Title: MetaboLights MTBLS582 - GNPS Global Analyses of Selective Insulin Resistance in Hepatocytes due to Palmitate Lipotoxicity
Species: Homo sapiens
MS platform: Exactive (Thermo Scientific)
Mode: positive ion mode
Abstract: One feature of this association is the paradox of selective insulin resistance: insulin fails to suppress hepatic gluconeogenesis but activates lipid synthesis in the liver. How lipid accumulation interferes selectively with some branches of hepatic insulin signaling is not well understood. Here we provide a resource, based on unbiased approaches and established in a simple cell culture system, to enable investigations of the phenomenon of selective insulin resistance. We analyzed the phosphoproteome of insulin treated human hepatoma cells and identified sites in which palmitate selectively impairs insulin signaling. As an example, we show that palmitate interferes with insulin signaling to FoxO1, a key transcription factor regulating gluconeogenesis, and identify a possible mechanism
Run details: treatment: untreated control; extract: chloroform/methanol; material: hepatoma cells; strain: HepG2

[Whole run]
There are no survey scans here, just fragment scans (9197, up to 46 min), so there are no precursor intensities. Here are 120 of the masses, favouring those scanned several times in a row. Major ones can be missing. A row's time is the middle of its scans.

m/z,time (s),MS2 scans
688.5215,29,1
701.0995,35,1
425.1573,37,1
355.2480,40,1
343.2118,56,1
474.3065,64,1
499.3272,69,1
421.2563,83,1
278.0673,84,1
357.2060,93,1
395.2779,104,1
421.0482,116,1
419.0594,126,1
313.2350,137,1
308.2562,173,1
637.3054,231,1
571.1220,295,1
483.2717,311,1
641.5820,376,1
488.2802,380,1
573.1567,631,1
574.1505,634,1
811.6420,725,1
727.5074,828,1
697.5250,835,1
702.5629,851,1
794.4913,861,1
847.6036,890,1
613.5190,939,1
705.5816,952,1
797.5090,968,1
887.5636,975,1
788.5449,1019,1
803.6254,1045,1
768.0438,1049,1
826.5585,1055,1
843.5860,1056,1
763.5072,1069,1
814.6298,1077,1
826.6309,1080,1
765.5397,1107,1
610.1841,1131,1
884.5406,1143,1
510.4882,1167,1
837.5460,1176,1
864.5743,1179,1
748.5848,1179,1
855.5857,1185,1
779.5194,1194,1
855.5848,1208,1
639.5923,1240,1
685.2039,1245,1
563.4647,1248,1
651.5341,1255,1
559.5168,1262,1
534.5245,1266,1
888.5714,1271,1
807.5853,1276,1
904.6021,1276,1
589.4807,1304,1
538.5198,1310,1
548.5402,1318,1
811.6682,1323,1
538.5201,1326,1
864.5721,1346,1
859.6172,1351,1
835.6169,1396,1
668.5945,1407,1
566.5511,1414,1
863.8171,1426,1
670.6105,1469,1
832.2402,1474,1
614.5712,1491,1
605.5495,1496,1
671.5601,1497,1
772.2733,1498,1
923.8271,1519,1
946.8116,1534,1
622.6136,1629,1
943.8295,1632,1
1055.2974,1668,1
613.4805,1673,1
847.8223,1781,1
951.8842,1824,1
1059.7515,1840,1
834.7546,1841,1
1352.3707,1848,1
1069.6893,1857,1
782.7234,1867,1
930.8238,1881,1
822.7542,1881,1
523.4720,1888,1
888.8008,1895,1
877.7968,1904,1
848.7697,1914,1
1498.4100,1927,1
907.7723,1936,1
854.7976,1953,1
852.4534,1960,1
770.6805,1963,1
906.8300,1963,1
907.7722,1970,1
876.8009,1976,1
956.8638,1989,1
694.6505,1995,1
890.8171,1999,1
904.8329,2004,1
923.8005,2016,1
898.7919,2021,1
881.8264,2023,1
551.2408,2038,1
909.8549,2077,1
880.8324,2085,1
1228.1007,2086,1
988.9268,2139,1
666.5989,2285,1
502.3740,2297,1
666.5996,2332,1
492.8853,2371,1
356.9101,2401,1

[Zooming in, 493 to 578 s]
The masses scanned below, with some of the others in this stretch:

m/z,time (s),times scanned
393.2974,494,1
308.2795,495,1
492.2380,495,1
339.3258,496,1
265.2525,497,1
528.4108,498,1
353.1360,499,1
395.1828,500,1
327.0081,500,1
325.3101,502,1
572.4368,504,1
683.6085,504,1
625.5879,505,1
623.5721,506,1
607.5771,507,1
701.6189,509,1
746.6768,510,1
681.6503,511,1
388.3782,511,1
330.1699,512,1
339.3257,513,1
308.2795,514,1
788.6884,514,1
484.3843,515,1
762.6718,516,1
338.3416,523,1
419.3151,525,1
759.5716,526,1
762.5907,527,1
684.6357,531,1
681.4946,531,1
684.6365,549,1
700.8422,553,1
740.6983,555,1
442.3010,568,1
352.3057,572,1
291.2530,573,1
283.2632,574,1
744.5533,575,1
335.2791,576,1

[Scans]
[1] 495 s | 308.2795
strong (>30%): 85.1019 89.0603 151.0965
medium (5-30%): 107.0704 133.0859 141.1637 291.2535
Tentatively 2-[2-(2-decoxyethoxy)ethoxy]ethanol, CCCCCCCCCCOCCOCCOCCO or a related isomer (C16H34O4, [M+NH4]+).
Possible structures for C16H34O4 [M+NH4]+ (probability):
  0.44 2-[2-(2-decoxyethoxy)ethoxy]ethanol, CCCCCCCCCCOCCOCCOCCO
  0.11 2-[2-[2-(8-methylnonoxy)ethoxy]ethoxy]ethanol, CC(C)CCCCCCCOCCOCCOCCO
  0.45 something else
Fragment ions:
  291.2535 C16H35O4+ (NH3 lost)
  151.0965 C6H15O4+ (C10H23N lost)
  141.1637 C10H21+
  107.0704 C4H11O3+
  85.1019 C6H13+

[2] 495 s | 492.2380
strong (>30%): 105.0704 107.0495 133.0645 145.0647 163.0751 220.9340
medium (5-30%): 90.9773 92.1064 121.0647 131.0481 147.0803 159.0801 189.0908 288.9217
C29H34NO6+; most likely C29H30O6 as [M+NH4]+. No structure assigned.
Possible structures for C29H30O6 [M+NH4]+ (probability):
  0.09 c1ccc(OCC2CO2)c(Cc2cccc(Cc3ccccc3OCC3CO3)c2OCC2CO2)c1
  0.06 CC(c1ccc(OCC2CO2)cc1)(c1ccc(OCC2CO2)cc1)c1ccc(OCC2CO2)cc1
  0.04 c1cc(OCC2CO2)ccc1Cc1ccc(Cc2ccc(OCC3CO3)cc2)c(OCC2CO2)c1
  0.81 something else
Fragment ions:
  189.0908 C12H13O2+
  163.0751 C10H11O2+
  159.0801 C11H11O+
  147.0803 C10H11O+
  145.0647 C10H9O+
  133.0645 C9H9O+
  121.0647 C8H9O+
  107.0495 C7H7O+
  105.0704 C8H9+

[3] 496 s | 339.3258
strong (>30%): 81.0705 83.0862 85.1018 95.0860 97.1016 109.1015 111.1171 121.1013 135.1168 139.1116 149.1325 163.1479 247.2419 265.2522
Ion formula C22H43O2+; adduct and structure open.
Fragment ions:
  163.1479 C12H19+
  149.1325 C11H17+
  139.1116 C9H15O+
  135.1168 C10H15+
  121.1013 C9H13+
  111.1171 C8H15+
  109.1015 C8H13+
  97.1016 C7H13+
  95.0860 C7H11+
  85.1018 C6H13+
  83.0862 C6H11+
  81.0705 C6H9+

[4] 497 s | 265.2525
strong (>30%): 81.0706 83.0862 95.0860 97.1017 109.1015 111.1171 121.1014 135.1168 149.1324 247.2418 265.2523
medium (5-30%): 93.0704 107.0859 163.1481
Ion formula C18H33O+; adduct and structure open.
Fragment ions:
  265.2523 C18H33O+ precursor
  163.1481 C12H19+ (C6H14O lost)
  149.1324 C11H17+ (C7H16O lost)
  135.1168 C10H15+ (C8H18O lost)
  121.1014 C9H13+ (C9H20O lost)
  111.1171 C8H15+ (C10H18O lost)
  109.1015 C8H13+ (C10H20O lost)
  107.0859 C8H11+ (C10H22O lost)
  97.1017 C7H13+ (C11H20O lost)
  95.0860 C7H11+ (C11H22O lost)
  93.0704 C7H9+ (C11H24O lost)
  83.0862 C6H11+ (C12H22O lost)
  81.0706 C6H9+ (C12H24O lost)

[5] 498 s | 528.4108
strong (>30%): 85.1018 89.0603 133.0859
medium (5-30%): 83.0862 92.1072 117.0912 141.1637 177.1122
Tentatively CCCCCCCCCCOCCOCCOCCOCCOCCOCCOCCOCCO or a related isomer (C26H54O9, [M+NH4]+). Likely class: Organooxygen compounds.
Possible structures for C26H54O9 [M+NH4]+ (probability):
  0.47 CCCCCCCCCCOCCOCCOCCOCCOCCOCCOCCOCCO
  0.08 CC(C)CCCCCCCOCCOCCOCCOCCOCCOCCOCCOCCO
  0.04 CCCCCC(CCC)COCCOCCOCCOCCOCCOCCOCCOCCO
  0.41 something else
Fragment ions:
  177.1122 C8H17O4+
  141.1637 C10H21+
  133.0859 C6H13O3+
  117.0912 C6H13O2+
  89.0603 C4H9O2+
  85.1018 C6H13+
  83.0862 C6H11+

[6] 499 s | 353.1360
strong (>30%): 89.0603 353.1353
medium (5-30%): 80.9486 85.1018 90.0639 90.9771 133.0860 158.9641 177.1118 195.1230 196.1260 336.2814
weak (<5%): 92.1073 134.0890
Low-mass fragments fit 133.0860 C6H13O3+, 89.0603 C4H9O2+, 85.1018 C6H13+. Commonly read as 133.0860 (polyethylene glycol unit), 89.0603 (polyethylene glycol unit), though other structures fit. Ranked ion formulas (unconfirmed): C19H22NaO5+, score 0.13.

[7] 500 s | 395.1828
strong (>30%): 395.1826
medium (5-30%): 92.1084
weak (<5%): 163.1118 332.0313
Best ion formula, uncertain: C22H28NaO5+.

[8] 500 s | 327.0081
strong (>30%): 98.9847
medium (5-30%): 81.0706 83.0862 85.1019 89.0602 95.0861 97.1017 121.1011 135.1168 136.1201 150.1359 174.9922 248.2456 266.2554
Best ion formula, uncertain: C9H19Cl3O4P+.

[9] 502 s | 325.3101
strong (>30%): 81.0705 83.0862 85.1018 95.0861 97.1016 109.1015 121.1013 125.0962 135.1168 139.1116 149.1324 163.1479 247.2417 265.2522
Ion formula C21H41O2+; adduct and structure open.
Fragment ions:
  163.1479 C12H19+
  149.1324 C11H17+
  139.1116 C9H15O+ (C12H26O lost)
  135.1168 C10H15+
  125.0962 C8H13O+
  121.1013 C9H13+
  109.1015 C8H13+
  97.1016 C7H13+
  95.0861 C7H11+
  85.1018 C6H13+
  83.0862 C6H11+
  81.0705 C6H9+

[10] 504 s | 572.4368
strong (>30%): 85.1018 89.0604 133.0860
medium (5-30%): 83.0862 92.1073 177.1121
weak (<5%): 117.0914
Tentatively CCCCCCCCCCOCCOCCOCCOCCOCCOCCOCCOCCOCCO or a related isomer (C28H58O10, [M+NH4]+).
Possible structures for C28H58O10 [M+NH4]+ (probability):
  0.32 CCCCCCCCCCOCCOCCOCCOCCOCCOCCOCCOCCOCCO
  0.04 CC(C)CCCCCCCOCCOCCOCCOCCOCCOCCOCCOCCOCCO
  0.64 something else
Fragment ions:
  177.1121 C8H17O4+
  133.0860 C6H13O3+
  117.0914 C6H13O2+
  89.0604 C4H9O2+
  85.1018 C6H13+
  83.0862 C6H11+

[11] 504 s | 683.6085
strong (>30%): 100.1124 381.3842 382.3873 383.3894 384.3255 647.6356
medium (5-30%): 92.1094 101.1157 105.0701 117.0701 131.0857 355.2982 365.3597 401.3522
Mass differences fit HCl to 647.6356. Low-mass fragments fit 131.0857 C10H11+, 117.0701 C9H9+, 105.0701 C8H9+, 100.1124 C6H14N+.

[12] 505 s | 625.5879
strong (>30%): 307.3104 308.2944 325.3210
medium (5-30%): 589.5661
Ion formula C38H77N2O4+; adduct and structure open.

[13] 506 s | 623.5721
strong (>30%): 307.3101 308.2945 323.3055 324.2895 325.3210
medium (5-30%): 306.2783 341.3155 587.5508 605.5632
C38H75N2O4+; most likely C38H74N2O4 as [M+H]+. No structure assigned.

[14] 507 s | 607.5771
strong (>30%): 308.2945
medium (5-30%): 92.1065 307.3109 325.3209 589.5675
C38H75N2O3+; most likely C38H74N2O3 as [M+H]+. No structure assigned.

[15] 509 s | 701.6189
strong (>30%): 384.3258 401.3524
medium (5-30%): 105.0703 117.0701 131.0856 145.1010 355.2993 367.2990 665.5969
Best ion formula, uncertain: C44H81N2O4+.
Possible structures for C44H80N2O4 [M+H]+ (probability):
  0.33 CCCCCCC(O)CCCCCCCCCCC(=O)NCc1cccc(CNC(=O)CCCCCCCCCCC(O)CCCCCC)c1
  0.67 something else
Fragment ions:
  145.1010 C11H13+
  131.0856 C10H11+
  117.0701 C9H9+
  105.0703 C8H9+

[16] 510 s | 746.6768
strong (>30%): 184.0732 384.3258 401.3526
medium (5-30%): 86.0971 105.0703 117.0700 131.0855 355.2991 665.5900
Low-mass fragments fit 131.0855 C10H11+, 117.0700 C9H9+, 105.0703 C8H9+, 86.0971 C5H12N+.

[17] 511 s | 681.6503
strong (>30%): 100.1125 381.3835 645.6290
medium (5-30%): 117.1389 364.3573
Ion formula C42H85N2O4+; adduct and structure open.

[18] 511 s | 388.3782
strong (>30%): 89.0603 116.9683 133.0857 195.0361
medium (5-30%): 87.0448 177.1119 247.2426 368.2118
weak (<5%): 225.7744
Low-mass fragments fit 89.0603 C4H9O2+, 87.0448 C4H7O2+. Commonly read as 89.0603 (polyethylene glycol unit), though other structures fit.

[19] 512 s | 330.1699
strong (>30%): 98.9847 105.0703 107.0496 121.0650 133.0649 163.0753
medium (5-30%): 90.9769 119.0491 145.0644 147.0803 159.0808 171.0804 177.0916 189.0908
Tentatively c1cc(OCC2CO2)ccc1Cc1ccc(OCC2CO2)cc1 or a related isomer (C19H20O4, [M+NH4]+).
Possible structures for C19H20O4 [M+NH4]+ (probability):
  0.15 c1cc(OCC2CO2)ccc1Cc1ccc(OCC2CO2)cc1
  0.12 c1ccc(OCC2CO2)c(Cc2ccccc2OCC2CO2)c1
  0.07 c1ccc(OCC2CO2)c(Cc2ccc(OCC3CO3)cc2)c1
  0.66 something else
Fragment ions:
  189.0908 C12H13O2+ (C7H11NO2 lost)
  177.0916 C11H13O2+ (C8H11NO2 lost)
  171.0804 C12H11O+ (C7H13NO3 lost)
  163.0753 C10H11O2+ (C9H13NO2 lost)
  159.0808 C11H11O+ (C8H13NO3 lost)
  147.0803 C10H11O+ (C9H13NO3 lost)
  145.0644 C10H9O+ (C9H15NO3 lost)
  133.0649 C9H9O+ (C10H15NO3 lost)
  121.0650 C8H9O+
  119.0491 C8H7O+
  107.0496 C7H7O+
  105.0703 C8H9+

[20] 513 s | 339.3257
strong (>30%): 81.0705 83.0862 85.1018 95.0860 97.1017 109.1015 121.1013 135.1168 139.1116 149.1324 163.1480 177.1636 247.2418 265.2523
Ion formula C22H43O2+; adduct and structure open.
Fragment ions:
  177.1636 C13H21+
  163.1480 C12H19+
  149.1324 C11H17+
  139.1116 C9H15O+
  135.1168 C10H15+
  121.1013 C9H13+
  109.1015 C8H13+
  97.1017 C7H13+
  95.0860 C7H11+
  85.1018 C6H13+
  83.0862 C6H11+
  81.0705 C6H9+

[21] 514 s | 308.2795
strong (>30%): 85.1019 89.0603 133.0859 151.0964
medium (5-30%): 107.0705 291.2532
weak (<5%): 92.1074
Tentatively 2-[2-(2-decoxyethoxy)ethoxy]ethanol, CCCCCCCCCCOCCOCCOCCO or a related isomer (C16H34O4, [M+NH4]+). Likely class: Organooxygen compounds.
Possible structures for C16H34O4 [M+NH4]+ (probability):
  0.44 2-[2-(2-decoxyethoxy)ethoxy]ethanol, CCCCCCCCCCOCCOCCOCCO
  0.11 2-[2-[2-(8-methylnonoxy)ethoxy]ethoxy]ethanol, CC(C)CCCCCCCOCCOCCOCCO
  0.45 something else
Fragment ions:
  291.2532 C16H35O4+ (NH3 lost)
  151.0964 C6H15O4+ (C10H23N lost)
  107.0705 C4H11O3+
  85.1019 C6H13+

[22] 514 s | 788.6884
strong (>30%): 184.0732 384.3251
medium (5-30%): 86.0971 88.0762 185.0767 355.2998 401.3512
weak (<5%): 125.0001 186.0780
Low-mass fragments fit 88.0762 C4H10NO+, 86.0971 C5H12N+.

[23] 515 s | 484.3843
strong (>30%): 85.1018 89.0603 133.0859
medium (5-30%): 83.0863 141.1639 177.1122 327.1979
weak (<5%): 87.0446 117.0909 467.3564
Tentatively CCCCCCCCCCOCCOCCOCCOCCOCCOCCOCCO or a related isomer (C24H50O8, [M+NH4]+).
Fragment ions:
  177.1122 C8H17O4+
  141.1639 C10H21+
  133.0859 C6H13O3+
  117.0909 C6H13O2+
  89.0603 C4H9O2+
  87.0446 C4H7O2+
  85.1018 C6H13+
  83.0863 C6H11+

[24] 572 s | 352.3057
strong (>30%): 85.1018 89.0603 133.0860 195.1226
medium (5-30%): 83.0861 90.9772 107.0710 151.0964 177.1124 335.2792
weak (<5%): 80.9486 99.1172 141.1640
C18H42NO5+; most likely C18H38O5 as [M+NH4]+. No structure assigned.
Possible structures for C18H38O5 [M+NH4]+ (probability):
  0.20 2-[2-[2-(2-decoxyethoxy)ethoxy]ethoxy]ethanol, CCCCCCCCCCOCCOCCOCCOCCO
  0.05 2-[2-[2-[2-(8-methylnonoxy)ethoxy]ethoxy]ethoxy]ethanol, CC(C)CCCCCCCOCCOCCOCCOCCO
  0.75 something else
Fragment ions:
  195.1226 C8H19O5+ (C10H23N lost)
  151.0964 C6H15O4+
  141.1640 C10H21+
  107.0710 C4H11O3+
  99.1172 C7H15+
  85.1018 C6H13+
  83.0861 C6H11+

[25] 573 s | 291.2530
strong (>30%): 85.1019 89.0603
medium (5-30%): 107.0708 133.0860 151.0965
C16H35O4+; most likely C16H34O4 as [M+H]+. No structure assigned. Likely class: Organooxygen compounds.
Fragment ions:
  151.0965 C6H15O4+ (C10H20 lost)
  107.0708 C4H11O3+ (C12H24O lost)
  85.1019 C6H13+

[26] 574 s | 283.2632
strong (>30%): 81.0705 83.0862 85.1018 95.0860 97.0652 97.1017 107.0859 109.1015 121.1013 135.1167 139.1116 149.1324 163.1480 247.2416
Ion formula C18H35O2+; adduct and structure open.
Fragment ions:
  149.1324 C11H17+
  139.1116 C9H15O+ (C9H20O lost)
  135.1167 C10H15+
  121.1013 C9H13+
  109.1015 C8H13+ (C10H22O2 lost)
  107.0859 C8H11+
  97.1017 C7H13+ (C11H22O2 lost)
  97.0652 C6H9O+ (C12H26O lost)
  95.0860 C7H11+ (C11H24O2 lost)
  85.1018 C6H13+ (C12H22O2 lost)
  83.0862 C6H11+
  81.0705 C6H9+

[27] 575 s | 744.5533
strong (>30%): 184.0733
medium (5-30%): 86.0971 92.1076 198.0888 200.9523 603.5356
Ion formula C41H79NO8P+; adduct and structure open.
Fragment ions:
  603.5356 C39H71O4+ (C2H8NO4P lost)
  198.0888 C6H17NO4P+
  184.0733 C5H15NO4P+
  86.0971 C5H12N+

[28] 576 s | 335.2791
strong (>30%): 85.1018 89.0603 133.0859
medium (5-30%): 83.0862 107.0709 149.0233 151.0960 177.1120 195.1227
C18H39O5+; most likely C18H38O5 as [M+H]+. No structure assigned.
Fragment ions:
  195.1227 C8H19O5+ (C10H20 lost)
  107.0709 C4H11O3+
  85.1018 C6H13+
  83.0862 C6H11+

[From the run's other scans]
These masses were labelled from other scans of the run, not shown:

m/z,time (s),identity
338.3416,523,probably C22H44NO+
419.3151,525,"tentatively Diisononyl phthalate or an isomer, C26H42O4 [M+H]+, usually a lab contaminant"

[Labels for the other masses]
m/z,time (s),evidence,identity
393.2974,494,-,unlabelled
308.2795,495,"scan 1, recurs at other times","tentatively 2-[2-(2-decoxyethoxy)ethoxy]ethanol or an isomer, C16H34O4 [M+NH4]+, usually a lab contaminant (perhaps background, or a peak's tail)"
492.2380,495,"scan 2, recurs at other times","probably C29H30O6 [M+NH4]+ (perhaps background, or a peak's tail)"
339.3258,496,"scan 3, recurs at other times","C22H43O2+ (perhaps background, or a peak's tail)"
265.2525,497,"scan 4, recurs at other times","C18H33O+ (perhaps background, or a peak's tail)"
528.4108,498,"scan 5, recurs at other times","tentatively CCCCCCCCCCOCCOCCOCCOCCOCCOCCOCCOCCO or an isomer, C26H54O9 [M+NH4]+, usually a lab contaminant (perhaps background, or a peak's tail)"
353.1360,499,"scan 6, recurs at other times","unlabelled (perhaps background, or a peak's tail)"
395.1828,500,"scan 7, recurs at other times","tentatively C22H28NaO5+ (perhaps background, or a peak's tail)"
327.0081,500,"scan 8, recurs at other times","tentatively C9H19Cl3O4P+ (perhaps background, or a peak's tail)"
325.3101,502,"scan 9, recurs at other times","C21H41O2+ (perhaps background, or a peak's tail)"
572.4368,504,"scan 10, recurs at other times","tentatively CCCCCCCCCCOCCOCCOCCOCCOCCOCCOCCOCCOCCO or an isomer, C28H58O10 [M+NH4]+, usually a lab contaminant (perhaps background, or a peak's tail)"
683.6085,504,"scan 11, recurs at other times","unlabelled (perhaps background, or a peak's tail)"
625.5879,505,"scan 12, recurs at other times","probably C38H77N2O4+ (perhaps background, or a peak's tail)"
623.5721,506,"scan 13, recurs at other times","probably C38H74N2O4 [M+H]+ (perhaps background, or a peak's tail)"
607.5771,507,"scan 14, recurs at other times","probably C38H74N2O3 [M+H]+ (perhaps background, or a peak's tail)"
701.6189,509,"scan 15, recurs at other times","tentatively C44H81N2O4+ (perhaps background, or a peak's tail)"
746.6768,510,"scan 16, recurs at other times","unlabelled (perhaps background, or a peak's tail)"
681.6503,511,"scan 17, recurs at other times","probably C42H85N2O4+ (perhaps background, or a peak's tail)"
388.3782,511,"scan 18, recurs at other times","unlabelled (perhaps background, or a peak's tail)"
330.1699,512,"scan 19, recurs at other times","tentatively c1cc(OCC2CO2)ccc1Cc1ccc(OCC2CO2)cc1 or an isomer, C19H20O4 [M+NH4]+, usually a lab contaminant (perhaps background, or a peak's tail)"
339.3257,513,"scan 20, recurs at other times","C22H43O2+ (perhaps background, or a peak's tail)"
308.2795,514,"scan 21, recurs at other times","tentatively 2-[2-(2-decoxyethoxy)ethoxy]ethanol or an isomer, C16H34O4 [M+NH4]+, usually a lab contaminant (perhaps background, or a peak's tail)"
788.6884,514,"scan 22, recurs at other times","unlabelled (perhaps background, or a peak's tail)"
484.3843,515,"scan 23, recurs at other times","tentatively CCCCCCCCCCOCCOCCOCCOCCOCCOCCOCCO or an isomer, C24H50O8 [M+NH4]+, usually a lab contaminant (perhaps background, or a peak's tail)"
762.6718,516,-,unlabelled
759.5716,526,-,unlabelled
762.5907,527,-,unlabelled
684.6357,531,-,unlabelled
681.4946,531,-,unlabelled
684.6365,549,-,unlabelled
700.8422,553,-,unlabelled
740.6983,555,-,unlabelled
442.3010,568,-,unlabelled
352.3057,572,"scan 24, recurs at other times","probably C18H38O5 [M+NH4]+ (perhaps background, or a peak's tail)"
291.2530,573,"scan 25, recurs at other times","probably C16H34O4 [M+H]+ (perhaps background, or a peak's tail)"
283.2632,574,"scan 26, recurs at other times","C18H35O2+ (perhaps background, or a peak's tail)"
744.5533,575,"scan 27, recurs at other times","C41H79NO8P+ (perhaps background, or a peak's tail)"
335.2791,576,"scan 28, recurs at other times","probably C18H38O5 [M+H]+ (perhaps background, or a peak's tail)"